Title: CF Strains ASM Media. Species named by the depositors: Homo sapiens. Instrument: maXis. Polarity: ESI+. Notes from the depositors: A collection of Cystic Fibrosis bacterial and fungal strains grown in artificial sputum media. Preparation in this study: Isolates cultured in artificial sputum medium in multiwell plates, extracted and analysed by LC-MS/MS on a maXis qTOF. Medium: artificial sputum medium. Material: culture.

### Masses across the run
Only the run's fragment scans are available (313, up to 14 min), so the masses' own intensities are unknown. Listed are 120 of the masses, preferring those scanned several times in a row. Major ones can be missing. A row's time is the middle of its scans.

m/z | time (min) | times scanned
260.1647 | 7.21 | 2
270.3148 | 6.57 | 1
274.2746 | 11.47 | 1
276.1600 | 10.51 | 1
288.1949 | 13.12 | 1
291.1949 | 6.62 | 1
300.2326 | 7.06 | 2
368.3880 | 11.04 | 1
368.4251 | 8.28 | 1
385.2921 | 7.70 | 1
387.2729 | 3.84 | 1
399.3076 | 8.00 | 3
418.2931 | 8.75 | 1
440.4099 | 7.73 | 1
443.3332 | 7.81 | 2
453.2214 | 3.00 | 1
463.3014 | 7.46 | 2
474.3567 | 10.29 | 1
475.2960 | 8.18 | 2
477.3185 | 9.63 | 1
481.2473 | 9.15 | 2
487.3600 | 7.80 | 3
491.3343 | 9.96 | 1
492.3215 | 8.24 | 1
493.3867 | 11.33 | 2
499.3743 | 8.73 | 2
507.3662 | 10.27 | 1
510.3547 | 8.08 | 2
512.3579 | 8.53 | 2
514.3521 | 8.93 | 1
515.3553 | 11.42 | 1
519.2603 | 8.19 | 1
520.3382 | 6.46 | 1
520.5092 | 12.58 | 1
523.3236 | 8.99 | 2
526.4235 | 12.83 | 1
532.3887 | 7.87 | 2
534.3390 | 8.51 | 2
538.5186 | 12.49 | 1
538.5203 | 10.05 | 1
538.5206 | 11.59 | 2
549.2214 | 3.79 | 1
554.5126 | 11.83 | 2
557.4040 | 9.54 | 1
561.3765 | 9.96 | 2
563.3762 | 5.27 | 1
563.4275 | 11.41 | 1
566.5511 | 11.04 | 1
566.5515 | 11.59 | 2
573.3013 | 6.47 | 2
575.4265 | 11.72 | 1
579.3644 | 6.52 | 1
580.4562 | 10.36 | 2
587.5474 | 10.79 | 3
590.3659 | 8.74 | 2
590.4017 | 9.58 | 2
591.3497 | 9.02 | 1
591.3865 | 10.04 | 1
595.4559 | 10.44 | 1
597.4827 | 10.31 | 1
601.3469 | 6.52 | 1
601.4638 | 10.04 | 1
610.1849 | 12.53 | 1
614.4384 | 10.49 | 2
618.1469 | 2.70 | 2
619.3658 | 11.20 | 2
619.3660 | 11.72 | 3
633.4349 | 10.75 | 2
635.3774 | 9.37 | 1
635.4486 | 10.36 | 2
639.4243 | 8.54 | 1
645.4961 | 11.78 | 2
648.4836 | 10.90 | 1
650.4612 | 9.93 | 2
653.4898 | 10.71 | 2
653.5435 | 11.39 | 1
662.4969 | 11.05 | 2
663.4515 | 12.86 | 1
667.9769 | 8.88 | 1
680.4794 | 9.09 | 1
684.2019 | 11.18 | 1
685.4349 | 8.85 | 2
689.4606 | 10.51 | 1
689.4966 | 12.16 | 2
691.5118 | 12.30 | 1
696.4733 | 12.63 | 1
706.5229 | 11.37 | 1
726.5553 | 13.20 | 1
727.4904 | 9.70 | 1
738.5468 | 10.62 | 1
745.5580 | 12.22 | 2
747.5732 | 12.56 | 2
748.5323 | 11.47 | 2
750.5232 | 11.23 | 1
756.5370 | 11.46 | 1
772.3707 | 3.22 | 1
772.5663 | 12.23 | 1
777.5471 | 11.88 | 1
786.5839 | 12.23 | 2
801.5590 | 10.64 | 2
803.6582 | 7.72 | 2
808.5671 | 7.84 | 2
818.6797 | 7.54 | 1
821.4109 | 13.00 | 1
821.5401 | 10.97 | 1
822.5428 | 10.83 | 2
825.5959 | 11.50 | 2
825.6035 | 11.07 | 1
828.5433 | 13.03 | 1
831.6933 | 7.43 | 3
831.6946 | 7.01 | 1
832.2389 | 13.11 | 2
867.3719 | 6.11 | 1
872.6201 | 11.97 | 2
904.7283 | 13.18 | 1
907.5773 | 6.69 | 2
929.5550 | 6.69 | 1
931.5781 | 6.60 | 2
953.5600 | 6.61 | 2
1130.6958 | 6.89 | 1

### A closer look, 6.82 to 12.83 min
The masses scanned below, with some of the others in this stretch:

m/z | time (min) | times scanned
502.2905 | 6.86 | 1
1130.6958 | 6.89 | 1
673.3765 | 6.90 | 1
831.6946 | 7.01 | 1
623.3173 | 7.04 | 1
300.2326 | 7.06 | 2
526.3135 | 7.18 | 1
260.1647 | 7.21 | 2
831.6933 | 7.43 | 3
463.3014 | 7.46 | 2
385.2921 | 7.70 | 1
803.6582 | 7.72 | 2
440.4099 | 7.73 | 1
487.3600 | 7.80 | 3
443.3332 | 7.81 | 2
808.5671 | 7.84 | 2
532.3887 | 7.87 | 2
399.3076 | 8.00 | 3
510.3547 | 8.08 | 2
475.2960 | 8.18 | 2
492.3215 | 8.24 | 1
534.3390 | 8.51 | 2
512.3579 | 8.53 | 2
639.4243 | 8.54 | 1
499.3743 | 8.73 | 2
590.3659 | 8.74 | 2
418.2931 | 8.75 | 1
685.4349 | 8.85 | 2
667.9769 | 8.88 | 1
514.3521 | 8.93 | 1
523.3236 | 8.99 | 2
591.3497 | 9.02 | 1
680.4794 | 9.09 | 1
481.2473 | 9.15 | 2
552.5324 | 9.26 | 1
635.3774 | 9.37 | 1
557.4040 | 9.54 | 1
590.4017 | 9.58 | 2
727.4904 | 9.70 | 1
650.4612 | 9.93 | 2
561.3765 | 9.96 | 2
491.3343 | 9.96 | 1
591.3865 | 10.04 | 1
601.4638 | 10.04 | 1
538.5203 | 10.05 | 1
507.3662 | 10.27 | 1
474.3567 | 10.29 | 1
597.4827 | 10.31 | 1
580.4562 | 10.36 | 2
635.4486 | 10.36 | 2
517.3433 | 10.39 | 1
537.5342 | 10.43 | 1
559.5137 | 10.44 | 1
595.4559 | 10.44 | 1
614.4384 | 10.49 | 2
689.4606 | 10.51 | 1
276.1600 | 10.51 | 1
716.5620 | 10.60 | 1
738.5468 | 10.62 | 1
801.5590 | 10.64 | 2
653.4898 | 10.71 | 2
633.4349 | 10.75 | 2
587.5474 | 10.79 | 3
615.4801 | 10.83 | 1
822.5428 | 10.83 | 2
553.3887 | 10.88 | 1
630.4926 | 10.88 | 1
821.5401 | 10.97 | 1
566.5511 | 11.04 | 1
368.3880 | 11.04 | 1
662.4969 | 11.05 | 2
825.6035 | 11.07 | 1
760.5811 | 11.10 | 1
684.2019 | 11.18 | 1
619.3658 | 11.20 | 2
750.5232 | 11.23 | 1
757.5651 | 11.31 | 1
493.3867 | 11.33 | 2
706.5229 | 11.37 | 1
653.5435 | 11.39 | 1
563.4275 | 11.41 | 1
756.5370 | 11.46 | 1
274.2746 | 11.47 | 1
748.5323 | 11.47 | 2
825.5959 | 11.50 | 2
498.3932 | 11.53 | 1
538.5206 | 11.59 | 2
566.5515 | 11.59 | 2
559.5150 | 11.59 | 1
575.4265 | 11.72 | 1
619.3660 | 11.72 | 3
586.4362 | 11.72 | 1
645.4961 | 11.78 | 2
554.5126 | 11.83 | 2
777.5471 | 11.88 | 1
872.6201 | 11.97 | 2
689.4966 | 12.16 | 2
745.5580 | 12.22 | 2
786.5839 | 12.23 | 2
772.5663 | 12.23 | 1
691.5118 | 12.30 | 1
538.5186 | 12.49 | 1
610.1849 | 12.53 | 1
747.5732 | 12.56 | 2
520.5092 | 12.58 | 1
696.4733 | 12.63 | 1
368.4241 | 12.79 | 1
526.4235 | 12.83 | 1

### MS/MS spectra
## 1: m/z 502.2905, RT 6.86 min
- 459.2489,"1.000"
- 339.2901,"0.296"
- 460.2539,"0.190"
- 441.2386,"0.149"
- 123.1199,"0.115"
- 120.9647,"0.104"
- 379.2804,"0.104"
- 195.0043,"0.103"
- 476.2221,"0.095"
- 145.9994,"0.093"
Ion C23H46NNaO7P+, likely [M+Na]+ of C23H46NO7P; structure open.
Peak formulas, by exact mass:
  459.2489 C21H41NaO7P+ (C2H5N lost)
  441.2386 C21H39NaO6P+ (C2H7NO lost)
  379.2804 C21H40NaO4+ (C2H6NO3P lost)
  339.2901 C21H39O3+ (C2H7NNaO4P lost)
  145.9994 C4H5NO3P+

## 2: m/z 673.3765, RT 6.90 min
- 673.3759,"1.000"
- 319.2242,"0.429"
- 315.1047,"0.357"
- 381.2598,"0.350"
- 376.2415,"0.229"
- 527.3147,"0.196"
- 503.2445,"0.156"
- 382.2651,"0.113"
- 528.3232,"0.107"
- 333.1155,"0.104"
Ion C32H58NaO13+, likely [M+Na]+ of C32H58O13; structure open. This scan alone may not settle the call.
Peak formulas, by exact mass:
  673.3759 C32H58NaO13+ (precursor)
  527.3147 C26H48NaO9+ (C6H10O4 lost)
  503.2445 C22H40NaO11+ (C10H18O2 lost)
  381.2598 C20H38NaO5+
  315.1047 C12H20NaO8+
Candidates for C32H58O13 [M+Na]+, with the chance of each:
  Rha-Rha-C10-C10, CCCCCCCC(CC(=O)O)OC(=O)CC(CCCCCCC)OC1OC(C)C(O)C(O)C1OC1OC(C)C(O)C(O)C1O: 28%
  CCCCCCCC(CC(=O)O)OC(=O)CC(CCCCCCC)OC1OC(C)C(O)C(OC2OC(C)C(O)C(O)C2O)C1O: 6%
  CCCCCC(C)C(CC(=O)O)OC(=O)CC(OC1OC(C)C(O)C(O)C1OC1OC(C)C(O)C(O)C1O)C(C)CCCCC: 5%
  other: 61%

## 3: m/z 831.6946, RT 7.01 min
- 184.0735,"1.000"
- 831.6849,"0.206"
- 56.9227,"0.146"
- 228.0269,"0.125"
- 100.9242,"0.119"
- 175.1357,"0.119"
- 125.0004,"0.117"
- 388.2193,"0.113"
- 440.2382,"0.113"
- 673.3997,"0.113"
Probably SM 42:1;O3, C47H95N2O7P, as [M+H]+.
Peak formulas, by exact mass:
  228.0269 C5H11NO7P+
  184.0735 C5H15NO4P+
  125.0004 C2H6O4P+

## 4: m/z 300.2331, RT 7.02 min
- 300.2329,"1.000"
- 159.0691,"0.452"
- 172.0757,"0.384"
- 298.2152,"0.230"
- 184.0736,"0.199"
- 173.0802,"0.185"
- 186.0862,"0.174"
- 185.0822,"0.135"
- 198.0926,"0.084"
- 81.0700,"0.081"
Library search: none. Ranked ion formulas (unconfirmed): C20H30NO+, score 0.71. The first would be C20H29NO as [M+H]+. If C20H30NO+: fragment formulas: 172.0757 C11H10NO+, 81.0700 C6H9+.

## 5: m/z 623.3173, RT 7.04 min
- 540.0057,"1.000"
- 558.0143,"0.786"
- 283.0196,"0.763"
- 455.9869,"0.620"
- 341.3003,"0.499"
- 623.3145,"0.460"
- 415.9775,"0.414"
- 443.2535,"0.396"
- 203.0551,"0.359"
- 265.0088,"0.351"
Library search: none. No confident formula. Mass differences fit C6H12O6 to 443.2535.

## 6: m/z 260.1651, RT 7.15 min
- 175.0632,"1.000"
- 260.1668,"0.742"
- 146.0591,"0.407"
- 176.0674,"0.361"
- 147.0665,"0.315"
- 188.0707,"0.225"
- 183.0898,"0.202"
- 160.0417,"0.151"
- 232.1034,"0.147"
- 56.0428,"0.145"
Likely 2-heptyl-3-hydroxy-4(1H)-Quinolone, CCCCCCCc1nc2ccccc2c(O)c1O or a close isomer (C16H21NO2, [M+H]+).

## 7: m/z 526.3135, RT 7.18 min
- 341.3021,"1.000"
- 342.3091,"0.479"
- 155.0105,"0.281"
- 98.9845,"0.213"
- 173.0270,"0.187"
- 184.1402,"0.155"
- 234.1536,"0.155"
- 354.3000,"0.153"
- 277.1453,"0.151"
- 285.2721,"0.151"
Best ion formula, uncertain: C24H49NO9P+.

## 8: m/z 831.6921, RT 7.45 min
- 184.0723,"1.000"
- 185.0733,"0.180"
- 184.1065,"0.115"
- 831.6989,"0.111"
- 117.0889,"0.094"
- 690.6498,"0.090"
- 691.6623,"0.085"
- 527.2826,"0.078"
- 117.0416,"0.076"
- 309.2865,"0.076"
Best ion formula, uncertain: C47H96N2O7P+.
Peak formulas, by exact mass:
  831.6989 C47H96N2O7P+ (precursor)
  690.6498 C41H89NO4P+ (C6H7NO3 lost)
  184.0723 C5H15NO4P+

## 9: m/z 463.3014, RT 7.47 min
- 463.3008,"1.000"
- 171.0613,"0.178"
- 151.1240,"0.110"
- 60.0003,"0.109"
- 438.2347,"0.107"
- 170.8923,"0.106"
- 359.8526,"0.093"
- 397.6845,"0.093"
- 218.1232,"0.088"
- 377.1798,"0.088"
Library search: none. No confident formula. Low-mass fragments fit 151.1240 C9H15N2+.

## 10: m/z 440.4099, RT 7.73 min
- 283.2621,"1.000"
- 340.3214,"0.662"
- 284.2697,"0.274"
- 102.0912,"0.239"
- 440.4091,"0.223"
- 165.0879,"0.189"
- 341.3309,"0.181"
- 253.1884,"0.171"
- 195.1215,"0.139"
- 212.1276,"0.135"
Best ion formula, uncertain: C27H54NO3+. This scan alone may not settle the call.
Peak formulas, by exact mass:
  440.4091 C27H54NO3+ (precursor)
  340.3214 C21H42NO2+ (C6H12O lost)
  283.2621 C18H35O2+ (C9H19NO lost)
  102.0912 C5H12NO+

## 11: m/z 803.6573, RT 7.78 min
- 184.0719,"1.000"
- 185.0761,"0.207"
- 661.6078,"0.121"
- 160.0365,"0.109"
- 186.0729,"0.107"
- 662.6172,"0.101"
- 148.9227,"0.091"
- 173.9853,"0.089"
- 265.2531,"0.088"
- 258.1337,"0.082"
Best ion formula, uncertain: C45H92N2O7P+.
Peak formulas, by exact mass:
  662.6172 C39H85NO4P+ (C6H7NO3 lost)
  265.2531 C18H33O+
  184.0719 C5H15NO4P+
  160.0365 C2H11NO5P+

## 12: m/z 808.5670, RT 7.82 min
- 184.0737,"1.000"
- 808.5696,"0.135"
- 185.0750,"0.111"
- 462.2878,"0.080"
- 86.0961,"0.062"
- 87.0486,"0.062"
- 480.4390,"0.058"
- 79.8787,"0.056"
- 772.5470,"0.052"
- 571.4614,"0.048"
Ion C42H83NO11P+, likely [M+H]+ of C42H82NO11P; structure open.
Peak formulas, by exact mass:
  808.5696 C42H83NO11P+ (precursor)
  772.5470 C42H79NO9P+ (2 H2O lost)
  571.4614 C33H63O7+
  480.4390 C30H58NO3+
  184.0737 C5H15NO4P+
  86.0961 C5H12N+
Candidates, with the chance of each:
  CCCCCCCCCCCCCCCC(=O)OCC(COP(=O)([O-])OCC[N+](C)(C)C)OC(=O)CCCCCCCC1OOC(CCCCCCCC)O1 as [M+H]+: 38%
  CCCCCCCCCCCCCCCC(=O)OCC(COP(=O)(O)OCC[N+](C)(C)C)OC(=O)CCCCCCCC1OOOC1CCCCCCCC as [M]+: 11%
  other: 51%

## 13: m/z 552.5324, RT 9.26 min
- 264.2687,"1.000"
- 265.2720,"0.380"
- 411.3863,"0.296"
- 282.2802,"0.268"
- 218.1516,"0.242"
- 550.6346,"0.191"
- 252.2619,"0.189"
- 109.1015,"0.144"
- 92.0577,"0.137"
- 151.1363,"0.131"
Lipid: Cer 18:1;O2/17:0 (C35H69NO3, [M+H]+).
Peak formulas, by exact mass:
  411.3863 C26H51O3+ (C9H19N lost)
  282.2802 C18H36NO+
  264.2687 C18H34N+
  109.1015 C8H13+

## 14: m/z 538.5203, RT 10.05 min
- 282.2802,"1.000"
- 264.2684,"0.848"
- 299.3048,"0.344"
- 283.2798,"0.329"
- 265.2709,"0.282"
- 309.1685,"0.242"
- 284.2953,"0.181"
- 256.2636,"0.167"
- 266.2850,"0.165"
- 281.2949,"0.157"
[M+H]+ of Cer 18:1;O2/16:0, C34H67NO3 (rule-based lipid annotation).
Peak formulas, by exact mass:
  284.2953 C18H38NO+
  282.2802 C18H36NO+
  266.2850 C18H36N+
  264.2684 C18H34N+
  256.2636 C16H34NO+

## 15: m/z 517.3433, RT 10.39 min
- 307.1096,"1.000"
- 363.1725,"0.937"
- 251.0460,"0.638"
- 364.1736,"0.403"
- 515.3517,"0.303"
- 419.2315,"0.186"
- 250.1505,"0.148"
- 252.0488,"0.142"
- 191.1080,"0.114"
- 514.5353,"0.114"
Ion C31H50O4P+, likely [M+H]+ of C31H49O4P; structure open. This scan alone may not settle the call.
Peak formulas, by exact mass:
  419.2315 C24H36O4P+ (C7H14 lost)
  363.1725 C20H28O4P+ (C11H22 lost)
  307.1096 C16H20O4P+
  251.0460 C12H12O4P+
Candidates for C31H49O4P [M+H]+, with the chance of each:
  CC(C)OP(=O)(Oc1ccc(C(C)(C)C)cc1C(C)(C)C)Oc1ccc(C(C)(C)C)cc1C(C)(C)C (in silico): 13%
  CCCOP(=O)(Oc1ccc(C(C)(C)C)cc1C(C)(C)C)Oc1ccc(C(C)(C)C)cc1C(C)(C)C (in silico): 6%
  other: 81%

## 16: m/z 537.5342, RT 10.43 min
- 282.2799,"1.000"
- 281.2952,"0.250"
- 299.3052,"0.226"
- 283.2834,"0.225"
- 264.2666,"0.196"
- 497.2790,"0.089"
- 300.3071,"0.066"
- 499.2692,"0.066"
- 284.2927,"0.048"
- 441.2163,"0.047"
[M+H]+ of C34H68N2O2; a weak lead is N-[2-(hexadecanoylamino)ethyl]hexadecanamide, CCCCCCCCCCCCCCCC(=O)NCCNC(=O)CCCCCCCCCCCCCCC or something close to it. Likely class: Fatty Acyls.
Peak formulas, by exact mass:
  299.3052 C18H39N2O+
  284.2927 C18H38NO+
  282.2799 C18H36NO+
  281.2952 C18H37N2+
  264.2666 C18H34N+

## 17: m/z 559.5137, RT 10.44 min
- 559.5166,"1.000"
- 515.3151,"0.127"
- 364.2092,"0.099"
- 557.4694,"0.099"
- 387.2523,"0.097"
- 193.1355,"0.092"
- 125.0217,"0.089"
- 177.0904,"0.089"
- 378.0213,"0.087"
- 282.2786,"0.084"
Comes out with scan 16, and together they fit one molecule, C34H68N2O2, as [M+H]+ there and [M+Na]+ here. The ion is then C34H68N2NaO2+.

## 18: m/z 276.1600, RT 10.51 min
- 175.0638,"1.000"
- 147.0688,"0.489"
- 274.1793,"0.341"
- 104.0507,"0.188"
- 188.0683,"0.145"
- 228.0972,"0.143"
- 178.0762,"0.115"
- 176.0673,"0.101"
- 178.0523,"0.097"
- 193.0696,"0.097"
Ion C16H22NO3+, likely [M+H]+ of C16H21NO3; structure open.
Peak formulas, by exact mass:
  104.0507 C7H6N+ (C9H16O3 lost)
Candidates for C16H21NO3 [M+H]+, with the chance of each:
  3-hydroxy-2-(7-hydroxyheptyl)-1H-quinolin-4-one, OCCCCCCCc1nc2ccccc2c(O)c1O (in silico): 9%
  CCCC(O)CCCc1nc2ccccc2c(O)c1O (in silico): 3%
  other: 88%

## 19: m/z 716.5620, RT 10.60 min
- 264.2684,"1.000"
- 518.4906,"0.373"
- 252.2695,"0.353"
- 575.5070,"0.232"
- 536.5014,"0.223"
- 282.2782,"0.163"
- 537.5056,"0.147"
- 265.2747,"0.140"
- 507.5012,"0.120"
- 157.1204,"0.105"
Ion C40H78NO9+, likely [M+H]+ of C40H77NO9; structure open.
Peak formulas, by exact mass:
  575.5070 C37H67O4+
  537.5056 C38H65O+
  536.5014 C34H66NO3+ (C6H12O6 lost)
  518.4906 C34H64NO2+ (C6H14O7 lost)
  282.2782 C18H36NO+
  264.2684 C18H34N+
  252.2695 C17H34N+

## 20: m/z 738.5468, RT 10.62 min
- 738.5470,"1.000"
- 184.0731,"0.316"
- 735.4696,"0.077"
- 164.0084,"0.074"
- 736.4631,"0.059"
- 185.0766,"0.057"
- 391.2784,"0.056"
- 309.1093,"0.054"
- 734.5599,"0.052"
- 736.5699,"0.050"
Appears at about the same time as scan 19, and together they fit one molecule, C40H77NO9, as [M+H]+ there and [M+Na]+ here. From this scan alone: Level 3: PC O-34:5 | C42H76NO7P | [M+H]+.
Peak formulas, by exact mass:
  738.5470 C42H77NO7P+ (precursor)
  309.1093 C12H22O7P+
  184.0731 C5H15NO4P+

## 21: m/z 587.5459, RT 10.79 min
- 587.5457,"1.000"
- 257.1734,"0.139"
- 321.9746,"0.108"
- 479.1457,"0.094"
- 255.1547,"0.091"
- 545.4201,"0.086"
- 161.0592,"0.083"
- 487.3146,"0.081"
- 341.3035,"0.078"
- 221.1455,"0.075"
Best ion formula, uncertain: C36H72N2NaO2+. Another ion of the same compound would help confirm this.

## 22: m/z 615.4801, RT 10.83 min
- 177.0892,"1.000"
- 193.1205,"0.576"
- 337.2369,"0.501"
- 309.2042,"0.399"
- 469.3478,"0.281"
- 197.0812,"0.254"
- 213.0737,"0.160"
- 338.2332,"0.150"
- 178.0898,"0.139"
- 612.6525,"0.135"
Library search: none. No confident formula.

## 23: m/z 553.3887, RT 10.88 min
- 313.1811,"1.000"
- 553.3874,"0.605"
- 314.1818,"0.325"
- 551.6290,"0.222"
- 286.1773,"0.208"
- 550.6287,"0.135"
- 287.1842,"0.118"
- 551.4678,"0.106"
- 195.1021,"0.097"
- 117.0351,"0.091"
[M+Na]+ of C33H54O5; a weak lead is vitamin e succinate, Cc1c(C)c2c(c(C)c1OC(=O)CCC(=O)O)CCC(C)(CCCC(C)CCCC(C)CCCC(C)C)O2 or something close to it. This scan alone may not settle the call.
Peak formulas, by exact mass:
  553.3874 C33H54NaO5+ (precursor)
  313.1811 C20H25O3+
  195.1021 C11H15O3+

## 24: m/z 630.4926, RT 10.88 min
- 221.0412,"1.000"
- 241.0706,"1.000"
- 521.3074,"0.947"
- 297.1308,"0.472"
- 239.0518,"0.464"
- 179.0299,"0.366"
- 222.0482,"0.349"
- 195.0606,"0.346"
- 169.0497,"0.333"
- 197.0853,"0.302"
Best ion formula, uncertain: C35H68NO8+. Some main peaks are unassigned, so the spectrum may be mixed.

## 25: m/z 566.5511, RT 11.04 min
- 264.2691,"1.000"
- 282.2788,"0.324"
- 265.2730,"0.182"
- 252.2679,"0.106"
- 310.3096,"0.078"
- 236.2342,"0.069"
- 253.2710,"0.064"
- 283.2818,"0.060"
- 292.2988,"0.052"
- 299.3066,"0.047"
[M+H]+ of Cer 18:1;O2/18:0, C36H71NO3 (rule-based lipid annotation).
Peak formulas, by exact mass:
  310.3096 C20H40NO+
  292.2988 C20H38N+
  282.2788 C18H36NO+
  264.2691 C18H34N+
  252.2679 C17H34N+

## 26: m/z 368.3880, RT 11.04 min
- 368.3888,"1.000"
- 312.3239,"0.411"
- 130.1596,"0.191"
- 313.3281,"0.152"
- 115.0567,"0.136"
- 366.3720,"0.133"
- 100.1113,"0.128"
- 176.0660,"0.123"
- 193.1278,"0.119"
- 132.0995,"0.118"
Best ion formula, uncertain: C24H50NO+. This scan alone may not settle the call.

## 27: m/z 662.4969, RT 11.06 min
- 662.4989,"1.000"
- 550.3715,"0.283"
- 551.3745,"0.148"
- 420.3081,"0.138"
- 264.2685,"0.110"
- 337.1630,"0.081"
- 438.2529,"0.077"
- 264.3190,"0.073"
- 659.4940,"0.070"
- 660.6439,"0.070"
Best ion formula, uncertain: C37H69NNaO7+. Another ion of the same compound would help confirm this.
Peak formulas, by exact mass:
  662.4989 C37H69NNaO7+ (precursor)
  550.3715 C29H53NNaO7+ (C8H16 lost)

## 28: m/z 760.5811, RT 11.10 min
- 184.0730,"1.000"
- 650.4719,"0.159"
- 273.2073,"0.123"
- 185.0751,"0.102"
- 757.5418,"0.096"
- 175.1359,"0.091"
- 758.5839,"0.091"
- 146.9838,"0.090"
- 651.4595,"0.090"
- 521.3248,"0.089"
Probably PC 34:1, C42H82NO8P, as [M+H]+.
Peak formulas, by exact mass:
  650.4719 C34H69NO8P+ (C8H14 lost)
  521.3248 C26H50O8P+
  273.2073 C15H29O4+
  184.0730 C5H15NO4P+
  146.9838 C4H4O4P+

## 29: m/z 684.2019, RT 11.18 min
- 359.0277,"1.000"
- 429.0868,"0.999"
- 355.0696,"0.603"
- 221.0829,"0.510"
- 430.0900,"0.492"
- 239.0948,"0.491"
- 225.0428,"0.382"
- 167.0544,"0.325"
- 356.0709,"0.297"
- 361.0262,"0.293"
Likely siloxane background ion. This scan alone may not settle the call.

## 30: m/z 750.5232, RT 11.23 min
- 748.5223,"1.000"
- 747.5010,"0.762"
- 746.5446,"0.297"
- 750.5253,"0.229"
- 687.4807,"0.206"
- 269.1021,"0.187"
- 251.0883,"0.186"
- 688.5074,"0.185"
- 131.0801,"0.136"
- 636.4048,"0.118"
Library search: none. No confident formula.

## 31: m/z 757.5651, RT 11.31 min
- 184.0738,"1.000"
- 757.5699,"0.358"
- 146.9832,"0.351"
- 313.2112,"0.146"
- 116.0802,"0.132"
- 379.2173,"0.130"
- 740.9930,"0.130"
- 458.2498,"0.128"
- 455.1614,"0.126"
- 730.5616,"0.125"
Tentatively the lipid SM 40:7;O2 (C45H79N2O6P, [M+H-H2O]+).
Peak formulas, by exact mass:
  757.5699 C45H78N2O5P+ (precursor)
  184.0738 C5H15NO4P+
  146.9832 C4H4O4P+

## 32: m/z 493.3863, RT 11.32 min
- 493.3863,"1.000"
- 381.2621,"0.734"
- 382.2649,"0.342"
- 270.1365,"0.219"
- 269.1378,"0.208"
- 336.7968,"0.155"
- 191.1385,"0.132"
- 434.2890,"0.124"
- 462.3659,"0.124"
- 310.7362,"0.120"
Best ion formula, uncertain: C28H54NaO5+. This scan alone may not settle the call.

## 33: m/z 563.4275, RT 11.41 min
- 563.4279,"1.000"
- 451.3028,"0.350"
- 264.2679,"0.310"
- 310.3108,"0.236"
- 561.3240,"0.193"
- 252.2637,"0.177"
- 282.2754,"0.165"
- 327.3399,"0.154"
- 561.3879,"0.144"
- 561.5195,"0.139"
Best ion formula, uncertain: C29H59N2O8+. This scan alone may not settle the call.

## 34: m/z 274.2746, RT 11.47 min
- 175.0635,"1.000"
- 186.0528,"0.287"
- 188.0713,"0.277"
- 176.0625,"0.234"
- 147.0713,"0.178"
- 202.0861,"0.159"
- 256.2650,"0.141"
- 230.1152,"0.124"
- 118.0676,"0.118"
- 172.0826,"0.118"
Best ion formula, uncertain: C16H36NO2+. Some main peaks are unassigned, so the spectrum may be mixed.

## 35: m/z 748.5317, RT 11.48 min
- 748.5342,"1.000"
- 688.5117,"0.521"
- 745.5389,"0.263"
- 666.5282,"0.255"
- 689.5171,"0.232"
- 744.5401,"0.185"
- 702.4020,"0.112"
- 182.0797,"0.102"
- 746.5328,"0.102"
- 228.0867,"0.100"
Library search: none. No confident formula. Mass differences fit C2H4O2 to 688.5117.

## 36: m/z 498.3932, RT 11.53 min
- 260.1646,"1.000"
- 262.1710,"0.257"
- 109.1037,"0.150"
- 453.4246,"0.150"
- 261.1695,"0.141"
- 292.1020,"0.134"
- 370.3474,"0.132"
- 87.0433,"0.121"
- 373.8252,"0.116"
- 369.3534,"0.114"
Best ion formula, uncertain: C32H52NO3+.

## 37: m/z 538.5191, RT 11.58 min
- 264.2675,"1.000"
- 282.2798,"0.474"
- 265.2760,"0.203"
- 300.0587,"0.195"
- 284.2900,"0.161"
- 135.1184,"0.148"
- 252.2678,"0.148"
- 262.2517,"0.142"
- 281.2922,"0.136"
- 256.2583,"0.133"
Level 3: Cer 18:1;O2/16:0 | C34H67NO3 | [M+H]+.
Peak formulas, by exact mass:
  282.2798 C18H36NO+
  264.2675 C18H34N+
  262.2517 C18H32N+
  252.2678 C17H34N+

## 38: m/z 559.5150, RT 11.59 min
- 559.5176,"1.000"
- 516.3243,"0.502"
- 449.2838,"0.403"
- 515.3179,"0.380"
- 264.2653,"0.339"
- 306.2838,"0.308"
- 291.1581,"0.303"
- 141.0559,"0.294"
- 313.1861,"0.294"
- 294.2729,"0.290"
Best ion formula, uncertain: C34H68N2NaO2+. Another ion of the same compound would help confirm this.

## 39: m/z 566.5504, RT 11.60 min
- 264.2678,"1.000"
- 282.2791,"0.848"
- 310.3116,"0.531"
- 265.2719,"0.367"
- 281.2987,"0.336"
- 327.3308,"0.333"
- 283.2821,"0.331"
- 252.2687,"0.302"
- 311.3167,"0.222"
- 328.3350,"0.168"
Lipid: Cer 18:1;O2/18:0 (C36H71NO3, [M+H]+).
Peak formulas, by exact mass:
  310.3116 C20H40NO+
  282.2791 C18H36NO+
  264.2678 C18H34N+
  252.2687 C17H34N+

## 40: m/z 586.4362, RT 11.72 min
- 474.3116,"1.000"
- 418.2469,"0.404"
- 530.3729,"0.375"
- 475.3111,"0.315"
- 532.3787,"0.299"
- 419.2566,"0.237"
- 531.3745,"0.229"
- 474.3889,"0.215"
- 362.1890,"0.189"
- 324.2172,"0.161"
Best ion formula, uncertain: C38H56N3O2+.
Peak formulas, by exact mass:
  530.3729 C34H48N3O2+ (C4H8 lost)
  474.3116 C30H40N3O2+ (C8H16 lost)
  418.2469 C26H32N3O2+ (C12H24 lost)
  362.1890 C22H24N3O2+

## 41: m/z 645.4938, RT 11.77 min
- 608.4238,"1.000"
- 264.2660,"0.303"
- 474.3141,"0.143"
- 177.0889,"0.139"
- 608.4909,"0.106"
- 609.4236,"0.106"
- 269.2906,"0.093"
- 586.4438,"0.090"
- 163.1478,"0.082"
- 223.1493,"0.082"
Best ion formula, uncertain: C35H70N2O6P+. This scan alone may not settle the call. Some main peaks are unassigned, so the spectrum may be mixed.

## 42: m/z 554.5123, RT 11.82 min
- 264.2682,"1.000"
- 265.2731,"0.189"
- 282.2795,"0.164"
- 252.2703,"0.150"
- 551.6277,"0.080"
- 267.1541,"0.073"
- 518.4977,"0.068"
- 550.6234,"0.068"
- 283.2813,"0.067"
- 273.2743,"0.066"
Probably Cer 34:1;O3, C34H67NO4, as [M+H]+.
Peak formulas, by exact mass:
  518.4977 C34H64NO2+ (2 H2O lost)
  282.2795 C18H36NO+
  264.2682 C18H34N+
  252.2703 C17H34N+

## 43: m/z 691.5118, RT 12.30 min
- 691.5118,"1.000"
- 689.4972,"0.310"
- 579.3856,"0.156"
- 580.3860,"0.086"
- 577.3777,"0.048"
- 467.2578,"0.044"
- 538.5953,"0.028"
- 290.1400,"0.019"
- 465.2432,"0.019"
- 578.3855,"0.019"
Best ion formula, uncertain: C39H72NaO8+. Another ion of the same compound would help confirm this.

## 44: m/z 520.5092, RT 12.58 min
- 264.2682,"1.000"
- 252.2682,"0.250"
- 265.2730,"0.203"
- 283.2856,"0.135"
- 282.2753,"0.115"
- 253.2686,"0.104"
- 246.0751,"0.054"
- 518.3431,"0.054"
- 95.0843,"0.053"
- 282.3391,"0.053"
Lipid: Cer 18:1;O2/16:0 (C34H67NO3, [M+H-H2O]+).
Peak formulas, by exact mass:
  264.2682 C18H34N+
  252.2682 C17H34N+
  95.0843 C7H11+

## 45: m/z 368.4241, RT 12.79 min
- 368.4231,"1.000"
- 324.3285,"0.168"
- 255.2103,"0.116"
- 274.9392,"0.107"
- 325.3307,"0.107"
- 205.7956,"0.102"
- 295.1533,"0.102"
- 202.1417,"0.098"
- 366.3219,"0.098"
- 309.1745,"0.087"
Best ion formula, uncertain: C25H54N+. This scan alone may not settle the call.

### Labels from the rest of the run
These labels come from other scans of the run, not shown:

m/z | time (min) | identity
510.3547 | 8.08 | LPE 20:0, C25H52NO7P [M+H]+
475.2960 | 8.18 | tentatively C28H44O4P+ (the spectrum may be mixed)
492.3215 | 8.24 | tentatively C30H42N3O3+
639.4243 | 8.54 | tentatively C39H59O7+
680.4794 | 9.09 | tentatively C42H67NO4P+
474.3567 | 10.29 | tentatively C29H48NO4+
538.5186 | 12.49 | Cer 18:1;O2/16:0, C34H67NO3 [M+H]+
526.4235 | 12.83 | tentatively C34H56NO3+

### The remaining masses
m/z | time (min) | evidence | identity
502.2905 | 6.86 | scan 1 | probably C23H46NO7P [M+Na]+
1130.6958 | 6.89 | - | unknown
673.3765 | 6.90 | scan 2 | probably C32H58O13 [M+Na]+
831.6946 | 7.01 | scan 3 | likely SM 42:1;O3, C47H95N2O7P [M+H]+
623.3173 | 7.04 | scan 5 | unknown
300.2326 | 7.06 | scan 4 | unknown
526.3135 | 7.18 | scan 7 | tentatively C24H49NO9P+
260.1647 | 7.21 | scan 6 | likely 2-heptyl-3-hydroxy-4(1H)-Quinolone or an isomer, C16H21NO2 [M+H]+
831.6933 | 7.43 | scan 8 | tentatively C47H96N2O7P+
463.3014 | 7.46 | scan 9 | unknown
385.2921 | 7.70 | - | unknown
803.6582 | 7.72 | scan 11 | tentatively C45H92N2O7P+
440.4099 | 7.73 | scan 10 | tentatively C27H54NO3+
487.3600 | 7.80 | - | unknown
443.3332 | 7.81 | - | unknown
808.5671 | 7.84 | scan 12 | probably C42H82NO11P [M+H]+
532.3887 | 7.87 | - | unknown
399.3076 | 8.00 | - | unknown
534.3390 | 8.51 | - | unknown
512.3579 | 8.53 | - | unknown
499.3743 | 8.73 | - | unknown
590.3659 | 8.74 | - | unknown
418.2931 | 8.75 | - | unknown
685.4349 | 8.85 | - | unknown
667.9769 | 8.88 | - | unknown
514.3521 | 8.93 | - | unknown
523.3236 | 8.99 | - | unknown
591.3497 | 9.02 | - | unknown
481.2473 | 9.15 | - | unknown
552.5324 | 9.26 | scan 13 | Cer 18:1;O2/17:0, C35H69NO3 [M+H]+
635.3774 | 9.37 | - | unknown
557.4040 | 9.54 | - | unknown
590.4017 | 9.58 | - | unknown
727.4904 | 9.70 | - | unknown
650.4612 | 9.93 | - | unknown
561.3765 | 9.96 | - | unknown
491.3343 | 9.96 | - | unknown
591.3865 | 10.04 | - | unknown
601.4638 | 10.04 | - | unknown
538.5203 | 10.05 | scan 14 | Cer 18:1;O2/16:0, C34H67NO3 [M+H]+
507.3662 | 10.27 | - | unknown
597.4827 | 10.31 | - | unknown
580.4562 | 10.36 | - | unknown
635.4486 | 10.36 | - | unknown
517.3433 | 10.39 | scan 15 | probably C31H49O4P [M+H]+
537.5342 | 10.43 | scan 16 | tentatively N-[2-(hexadecanoylamino)ethyl]hexadecanamide or an isomer, C34H68N2O2 [M+H]+, usually a lab contaminant
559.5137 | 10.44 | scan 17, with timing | probably [M+Na]+ of the molecule that gives 537.5342 (tentatively N-[2-(hexadecanoylamino)ethyl]hexadecanamide or an isomer), usually a lab contaminant
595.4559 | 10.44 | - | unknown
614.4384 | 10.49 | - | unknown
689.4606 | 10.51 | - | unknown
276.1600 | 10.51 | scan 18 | probably C16H21NO3 [M+H]+
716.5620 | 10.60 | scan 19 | probably C40H77NO9 [M+H]+
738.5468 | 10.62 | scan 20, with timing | PC O-34:5, C42H76NO7P [M+H]+, though it may just be [M+Na]+ of the molecule that gives 716.5620 (C40H77NO9)
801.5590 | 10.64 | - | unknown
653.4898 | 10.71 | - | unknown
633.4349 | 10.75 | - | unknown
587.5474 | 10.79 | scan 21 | tentatively C36H72N2NaO2+
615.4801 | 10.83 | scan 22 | unknown
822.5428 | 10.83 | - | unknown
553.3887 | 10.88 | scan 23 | tentatively vitamin e succinate or an isomer, C33H54O5 [M+Na]+
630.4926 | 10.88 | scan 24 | tentatively C35H68NO8+ (the spectrum may be mixed)
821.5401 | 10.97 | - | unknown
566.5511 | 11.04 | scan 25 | Cer 18:1;O2/18:0, C36H71NO3 [M+H]+
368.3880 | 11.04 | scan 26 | tentatively C24H50NO+
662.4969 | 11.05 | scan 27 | tentatively C37H69NNaO7+
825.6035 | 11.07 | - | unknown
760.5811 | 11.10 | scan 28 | likely PC 34:1, C42H82NO8P [M+H]+
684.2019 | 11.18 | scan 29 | probably a siloxane background ion
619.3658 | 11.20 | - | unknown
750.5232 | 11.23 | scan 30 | unknown
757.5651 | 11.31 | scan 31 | tentatively SM 40:7;O2, C45H79N2O6P [M+H-H2O]+
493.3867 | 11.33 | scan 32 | tentatively C28H54NaO5+
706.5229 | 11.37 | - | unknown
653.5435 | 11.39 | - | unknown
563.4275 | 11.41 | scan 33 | tentatively C29H59N2O8+
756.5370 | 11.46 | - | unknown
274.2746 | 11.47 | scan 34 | tentatively C16H36NO2+ (the spectrum may be mixed)
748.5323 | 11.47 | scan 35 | unknown
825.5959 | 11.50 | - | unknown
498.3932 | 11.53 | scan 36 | tentatively C32H52NO3+
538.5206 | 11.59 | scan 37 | Cer 18:1;O2/16:0, C34H67NO3 [M+H]+
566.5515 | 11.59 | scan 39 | Cer 18:1;O2/18:0, C36H71NO3 [M+H]+
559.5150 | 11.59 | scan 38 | tentatively C34H68N2NaO2+
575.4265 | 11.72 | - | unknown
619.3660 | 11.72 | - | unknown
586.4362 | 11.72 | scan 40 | tentatively C38H56N3O2+
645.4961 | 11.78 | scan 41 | tentatively C35H70N2O6P+ (the spectrum may be mixed)
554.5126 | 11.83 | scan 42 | likely Cer 34:1;O3, C34H67NO4 [M+H]+
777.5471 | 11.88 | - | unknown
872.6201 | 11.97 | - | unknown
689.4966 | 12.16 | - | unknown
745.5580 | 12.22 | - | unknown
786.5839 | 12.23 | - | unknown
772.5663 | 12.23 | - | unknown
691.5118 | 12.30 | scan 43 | tentatively C39H72NaO8+
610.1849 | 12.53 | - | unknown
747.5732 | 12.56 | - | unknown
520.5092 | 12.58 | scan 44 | Cer 18:1;O2/16:0, C34H67NO3 [M+H-H2O]+
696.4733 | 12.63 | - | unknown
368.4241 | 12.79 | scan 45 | tentatively C25H54N+

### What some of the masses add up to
- At 10.43 min, 2 masses probably come from one molecule, tentatively N-[2-(hexadecanoylamino)ethyl]hexadecanamide or an isomer (C34H68N2O2), usually a lab contaminant: 537.5342 [M+H]+ and 559.5137 [M+Na]+.